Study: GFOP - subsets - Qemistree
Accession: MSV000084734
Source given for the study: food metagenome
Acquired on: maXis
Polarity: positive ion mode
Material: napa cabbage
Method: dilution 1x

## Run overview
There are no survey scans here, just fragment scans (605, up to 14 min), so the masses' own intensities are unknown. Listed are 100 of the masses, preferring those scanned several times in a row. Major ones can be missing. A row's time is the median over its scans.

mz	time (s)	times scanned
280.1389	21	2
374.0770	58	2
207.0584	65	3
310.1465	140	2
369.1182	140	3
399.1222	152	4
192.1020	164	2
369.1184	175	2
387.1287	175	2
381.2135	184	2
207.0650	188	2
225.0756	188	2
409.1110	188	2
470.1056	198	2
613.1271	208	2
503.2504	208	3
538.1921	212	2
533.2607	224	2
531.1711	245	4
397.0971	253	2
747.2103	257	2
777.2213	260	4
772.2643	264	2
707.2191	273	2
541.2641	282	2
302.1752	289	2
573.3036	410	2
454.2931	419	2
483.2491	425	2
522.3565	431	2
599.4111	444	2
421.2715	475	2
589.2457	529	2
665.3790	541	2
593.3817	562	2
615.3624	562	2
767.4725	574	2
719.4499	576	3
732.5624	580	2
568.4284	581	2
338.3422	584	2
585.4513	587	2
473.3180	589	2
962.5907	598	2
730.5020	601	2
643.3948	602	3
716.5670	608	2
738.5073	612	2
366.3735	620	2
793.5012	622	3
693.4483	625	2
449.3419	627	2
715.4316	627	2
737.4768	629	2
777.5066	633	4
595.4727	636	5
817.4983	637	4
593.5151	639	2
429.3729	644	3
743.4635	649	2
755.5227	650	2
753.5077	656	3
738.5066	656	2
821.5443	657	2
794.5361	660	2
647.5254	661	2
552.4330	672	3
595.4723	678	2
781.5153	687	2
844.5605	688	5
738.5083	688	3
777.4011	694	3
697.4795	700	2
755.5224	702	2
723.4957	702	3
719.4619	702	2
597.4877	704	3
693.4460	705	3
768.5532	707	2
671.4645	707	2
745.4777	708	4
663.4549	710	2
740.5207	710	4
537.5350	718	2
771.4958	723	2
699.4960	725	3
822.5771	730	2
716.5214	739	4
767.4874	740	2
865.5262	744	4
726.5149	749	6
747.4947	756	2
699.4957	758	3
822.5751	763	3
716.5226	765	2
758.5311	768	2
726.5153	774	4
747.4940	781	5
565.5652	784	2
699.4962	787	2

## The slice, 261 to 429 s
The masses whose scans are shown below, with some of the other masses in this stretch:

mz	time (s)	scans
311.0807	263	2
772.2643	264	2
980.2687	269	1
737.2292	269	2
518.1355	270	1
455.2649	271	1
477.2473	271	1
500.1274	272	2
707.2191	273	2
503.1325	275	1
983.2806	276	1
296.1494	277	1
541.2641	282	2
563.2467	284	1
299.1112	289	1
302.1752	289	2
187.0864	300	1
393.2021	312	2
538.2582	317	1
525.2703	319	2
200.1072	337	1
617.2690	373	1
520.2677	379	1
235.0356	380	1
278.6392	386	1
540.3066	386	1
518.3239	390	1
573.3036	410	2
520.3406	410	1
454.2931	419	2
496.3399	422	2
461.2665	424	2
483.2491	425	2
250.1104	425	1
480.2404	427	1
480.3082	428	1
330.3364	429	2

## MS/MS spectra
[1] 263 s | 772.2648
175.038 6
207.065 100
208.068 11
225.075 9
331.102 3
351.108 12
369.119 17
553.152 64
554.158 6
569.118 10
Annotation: Likely formula C34H42O19 ([M+NH4]+, ion C34H46NO19+). Estimated probability 0.98. Likely class: Cinnamic acids and derivatives.
Chance of each structure for C34H42O19 [M+NH4]+: 3',6-Disinapoylsucrose, COc1cc(C=CC(=O)OCC2OC(OC3(CO)OC(CO)C(O)C3OC(=O)C=Cc3cc(OC)c(O)c(OC)c3)C(O)C(O)C2O)cc(OC)c1O: 0.07 | Sibiricose A4, COc1cc(C=CC(=O)OC2C(CO)OC(OC3(CO)OC(CO)C(O)C3OC(=O)C=Cc3cc(OC)c(O)c(OC)c3)C(O)C2O)cc(OC)c1O: 0.06 | COc1cc(C=CC(=O)OCC2OC(CO)(OC3OC(CO)C(O)C(OC(=O)C=Cc4cc(OC)c(O)c(OC)c4)C3O)C(O)C2O)cc(OC)c1O: 0.05 | 1,2-Disinapoylgentiobiose, COc1cc(C=CC(=O)OC2OC(COC3OC(CO)C(O)C(O)C3O)C(O)C(O)C2OC(=O)C=Cc2cc(OC)c(O)c(OC)c2)cc(OC)c1O: 0.04 | COc1cc(C=CC(=O)OC2C(OC3(CO)OC(CO)C(O)C3OC(=O)C=Cc3cc(OC)c(O)c(OC)c3)OC(CO)C(O)C2O)cc(OC)c1O: 0.04 | not listed: 0.74

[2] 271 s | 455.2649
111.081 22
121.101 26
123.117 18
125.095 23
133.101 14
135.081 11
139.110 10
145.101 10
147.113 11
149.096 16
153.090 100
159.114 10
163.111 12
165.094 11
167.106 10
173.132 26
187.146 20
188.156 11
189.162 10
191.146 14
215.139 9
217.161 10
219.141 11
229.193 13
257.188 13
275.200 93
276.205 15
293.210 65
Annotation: Composition C24H39O8+; not identified further. Estimated probability 0.92.

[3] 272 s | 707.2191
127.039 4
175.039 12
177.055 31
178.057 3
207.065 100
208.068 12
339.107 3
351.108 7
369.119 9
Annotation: Composition C33H39O17+; not identified further. Estimated probability 0.96. Likely class: Cinnamic acids and derivatives.
Chance of each structure for C33H40O18 [M+H-H2O]+: 2-Feruloyl-1-sinapoylgentiobiose, COc1cc(C=CC(=O)OC2C(OC(=O)C=Cc3cc(OC)c(O)c(OC)c3)OC(COC3OC(CO)C(O)C(O)C3O)C(O)C2O)ccc1O: 0.06 | Arillanin A, COc1cc(C=CC(=O)OC2C(O)C(CO)OC2(CO)OC2OC(COC(=O)C=Cc3cc(OC)c(O)c(OC)c3)C(O)C(O)C2O)ccc1O: 0.04 | COc1cc(C=CC(=O)OC2C(O)C(CO)OC(OC3(CO)OC(COC(=O)C=Cc4cc(OC)c(O)c(OC)c4)C(O)C3O)C2O)ccc1O: 0.03 | not listed: 0.87

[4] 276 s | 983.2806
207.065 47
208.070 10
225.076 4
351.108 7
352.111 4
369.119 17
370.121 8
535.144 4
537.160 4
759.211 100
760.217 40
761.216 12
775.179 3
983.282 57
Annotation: Likely formula C45H52O23 ([M+Na]+, ion C45H52NaO23+). Estimated probability 0.96.
Chance of each structure for C45H52O23 [M+Na]+: COc1cc(C=CC(=O)OC2OC(COC3OC(CO)C(O)C(O)C3OC(=O)C=Cc3cc(OC)c(O)c(OC)c3)C(O)C(O)C2OC(=O)C=Cc2cc(OC)c(O)c(OC)c2)cc(OC)c1O: 0.45 | not listed: 0.55

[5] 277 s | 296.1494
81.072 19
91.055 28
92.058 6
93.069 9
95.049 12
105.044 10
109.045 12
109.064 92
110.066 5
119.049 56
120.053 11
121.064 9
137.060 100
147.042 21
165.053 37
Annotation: Composition C15H22NO5+; not identified further. Estimated probability 0.96.

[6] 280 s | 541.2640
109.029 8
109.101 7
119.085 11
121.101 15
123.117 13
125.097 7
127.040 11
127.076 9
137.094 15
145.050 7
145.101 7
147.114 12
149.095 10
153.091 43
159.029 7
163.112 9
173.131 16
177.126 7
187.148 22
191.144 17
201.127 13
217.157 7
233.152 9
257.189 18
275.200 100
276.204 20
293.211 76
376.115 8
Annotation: Likely formula C27H40O11 ([M+H]+, ion C27H41O11+). Estimated probability 0.77.

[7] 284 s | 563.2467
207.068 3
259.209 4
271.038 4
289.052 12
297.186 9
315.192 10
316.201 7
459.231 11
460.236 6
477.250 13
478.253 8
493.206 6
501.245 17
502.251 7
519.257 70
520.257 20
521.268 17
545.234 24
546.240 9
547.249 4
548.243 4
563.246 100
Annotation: Elutes with scan 6, and together they fit one molecule, C27H40O11, as [M+H]+ there and [M+Na]+ here. That would make the ion C27H40NaO11+.

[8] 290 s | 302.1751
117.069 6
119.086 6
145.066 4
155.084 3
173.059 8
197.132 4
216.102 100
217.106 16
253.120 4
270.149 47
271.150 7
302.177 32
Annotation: [M+H]+, C18H23NO3, COC1CCC2(CC1)NC(=O)C(c1cc(C)ccc1C)=C2O, Spirotetramat BYI08330-enol [level 2] Stereochemistry is not determined.

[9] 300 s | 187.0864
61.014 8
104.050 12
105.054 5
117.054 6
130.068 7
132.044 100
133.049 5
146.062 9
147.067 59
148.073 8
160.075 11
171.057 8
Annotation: Likely formula C11H10N2O ([M+H]+, ion C11H11N2O+). Estimated probability 0.98.
Chance of each structure for C11H10N2O [M+H]+: 2-(5-methoxy-1H-indol-3-yl)acetonitrile, COc1ccc2[nH]cc(CC#N)c2c1: 0.44 | COc1ccc2c(CC#N)c[nH]c2c1: 0.13 | Caulilexin C, COn1cc(CC#N)c2ccccc21: 0.04 | COc1cccc2[nH]cc(CC#N)c12: 0.04 | not listed: 0.35

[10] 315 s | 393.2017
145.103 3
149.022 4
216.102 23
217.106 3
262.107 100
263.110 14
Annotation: Likely formula C20H28N2O6 ([M+H]+, ion C20H29N2O6+). Estimated probability 0.92.
Chance of each structure for C20H28N2O6 [M+H]+: CC(C)CC(NC(=O)c1ccc(C(=O)NC(CC(C)C)C(=O)O)cc1)C(=O)O: 0.06 | CCC(C)C(NC(=O)c1ccc(C(=O)NC(C(=O)O)C(C)CC)cc1)C(=O)O: 0.05 | not listed: 0.89

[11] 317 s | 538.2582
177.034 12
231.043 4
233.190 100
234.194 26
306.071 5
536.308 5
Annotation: Candidate ion formulas, none certain: C26H40N3O7S+, score 0.16. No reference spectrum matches.

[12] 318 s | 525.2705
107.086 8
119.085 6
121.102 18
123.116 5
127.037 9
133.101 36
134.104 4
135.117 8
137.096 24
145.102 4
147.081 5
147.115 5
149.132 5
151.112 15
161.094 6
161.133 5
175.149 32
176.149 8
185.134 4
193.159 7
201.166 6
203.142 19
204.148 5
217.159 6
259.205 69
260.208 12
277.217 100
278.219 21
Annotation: Composition C27H41O10+; not identified further. Estimated probability 0.92.

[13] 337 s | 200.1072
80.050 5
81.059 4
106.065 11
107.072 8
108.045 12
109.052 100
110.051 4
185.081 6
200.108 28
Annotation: Likely formula C13H13NO ([M+H]+, ion C13H14NO+). Estimated probability 1.00.

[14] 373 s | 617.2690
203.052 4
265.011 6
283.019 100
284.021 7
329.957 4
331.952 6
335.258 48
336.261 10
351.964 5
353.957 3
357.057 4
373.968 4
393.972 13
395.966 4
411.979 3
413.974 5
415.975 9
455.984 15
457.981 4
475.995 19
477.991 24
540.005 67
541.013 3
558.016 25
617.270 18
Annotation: Likely formula C27H47O12P ([M+Na]+, ion C27H47NaO12P+).

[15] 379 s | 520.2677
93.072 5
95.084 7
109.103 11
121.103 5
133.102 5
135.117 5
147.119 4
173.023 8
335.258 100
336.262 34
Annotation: Ion formula probably C24H43NO9P+. This scan alone may not settle the call. Estimated probability 0.87.

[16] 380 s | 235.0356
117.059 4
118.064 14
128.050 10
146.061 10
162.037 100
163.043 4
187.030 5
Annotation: Candidate ion formulas, none certain: C11H11N2S2+, score 0.13. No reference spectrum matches.

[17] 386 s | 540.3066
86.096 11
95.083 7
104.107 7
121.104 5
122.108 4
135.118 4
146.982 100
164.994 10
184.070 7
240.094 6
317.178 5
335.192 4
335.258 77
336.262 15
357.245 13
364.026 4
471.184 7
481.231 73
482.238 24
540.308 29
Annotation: Likely formula C26H48NO7P ([M+Na]+, ion C26H48NNaO7P+). Estimated probability 0.98.

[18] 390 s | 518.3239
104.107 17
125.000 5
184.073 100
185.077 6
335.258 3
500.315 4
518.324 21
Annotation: Comes out with scan 17, and together they fit one molecule, C26H48NO7P, as [M+Na]+ there and [M+H]+ here. Fragments are those of a lysophosphatidylcholine. Mass fits LPC 18:3, C26H48NO7P, as [M+H]+. Double-bond position and branching are not determined.

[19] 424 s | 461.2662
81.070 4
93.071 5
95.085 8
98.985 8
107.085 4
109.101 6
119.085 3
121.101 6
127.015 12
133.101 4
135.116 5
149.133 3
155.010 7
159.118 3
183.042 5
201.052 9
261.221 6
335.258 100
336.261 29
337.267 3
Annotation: Likely formula C23H41O7P ([M+H]+, ion C23H42O7P+). Estimated probability 1.00.
Chance of each structure for C23H41O7P [M+H]+: CCC=CCC=CCC=CCCCCCCCC(=O)OCC(O)COP(=O)(O)OCC: 0.44 | CCC=CCC=CCC=CCCCCCCCC(=O)OC(CO)COP(=O)(O)OCC (in silico): 0.04 | not listed: 0.52

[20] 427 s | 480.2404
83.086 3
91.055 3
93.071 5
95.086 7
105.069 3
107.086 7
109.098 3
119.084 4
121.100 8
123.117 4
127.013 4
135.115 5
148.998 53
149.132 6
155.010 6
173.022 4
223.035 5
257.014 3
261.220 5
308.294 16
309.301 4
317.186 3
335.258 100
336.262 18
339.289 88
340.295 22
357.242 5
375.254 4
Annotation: Small ions: 149.132 C11H17+, 107.086 C8H11+, 95.086 C7H11+, 93.071 C7H9+. No formula scored well. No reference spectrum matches.

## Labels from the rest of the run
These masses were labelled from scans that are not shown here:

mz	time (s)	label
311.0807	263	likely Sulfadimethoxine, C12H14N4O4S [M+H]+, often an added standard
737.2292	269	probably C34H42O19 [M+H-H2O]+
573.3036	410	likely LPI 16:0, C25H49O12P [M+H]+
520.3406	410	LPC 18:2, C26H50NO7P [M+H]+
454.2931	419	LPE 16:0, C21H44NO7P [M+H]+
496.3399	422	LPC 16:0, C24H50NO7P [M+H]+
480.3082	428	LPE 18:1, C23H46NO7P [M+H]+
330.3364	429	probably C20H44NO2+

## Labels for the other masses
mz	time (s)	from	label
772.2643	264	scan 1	probably C34H42O19 [M+NH4]+
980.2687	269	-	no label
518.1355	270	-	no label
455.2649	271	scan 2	C24H39O8+
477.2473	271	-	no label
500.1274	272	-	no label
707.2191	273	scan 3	C33H39O17+
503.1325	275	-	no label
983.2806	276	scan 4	probably C45H52O23 [M+Na]+
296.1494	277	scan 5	C15H22NO5+
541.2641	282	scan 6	probably C27H40O11 [M+H]+
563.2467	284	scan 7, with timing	probably [M+Na]+ of the molecule that gives 541.2641 (C27H40O11)
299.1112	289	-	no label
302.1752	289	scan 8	putatively Spirotetramat BYI08330-enol, C18H23NO3 [M+H]+
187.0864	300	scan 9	probably C11H10N2O [M+H]+
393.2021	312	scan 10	probably C20H28N2O6 [M+H]+
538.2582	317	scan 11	no label
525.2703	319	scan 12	C27H41O10+
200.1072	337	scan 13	probably C13H13NO [M+H]+
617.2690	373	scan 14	probably C27H47O12P [M+Na]+
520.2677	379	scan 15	tentatively C24H43NO9P+
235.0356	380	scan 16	no label
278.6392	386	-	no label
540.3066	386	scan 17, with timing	probably [M+Na]+ of the molecule that gives 518.3239 (LPC 18:3)
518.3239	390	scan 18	LPC 18:3, C26H48NO7P [M+H]+
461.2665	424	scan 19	probably C23H41O7P [M+H]+
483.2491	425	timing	probably [M+Na]+ of the molecule that gives 461.2665 (C23H41O7P)
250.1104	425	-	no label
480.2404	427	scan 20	no label

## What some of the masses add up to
- At 282 s, 2 masses probably come from one molecule, C27H40O11: 541.2641 [M+H]+ and 563.2467 [M+Na]+.
- At 390 s, 2 masses probably come from one molecule, LPC 18:3 (C26H48NO7P): 518.3239 [M+H]+ and 540.3066 [M+Na]+.
- At 424 s, 2 masses probably come from one molecule, C23H41O7P: 461.2665 [M+H]+ and 483.2491 [M+Na]+.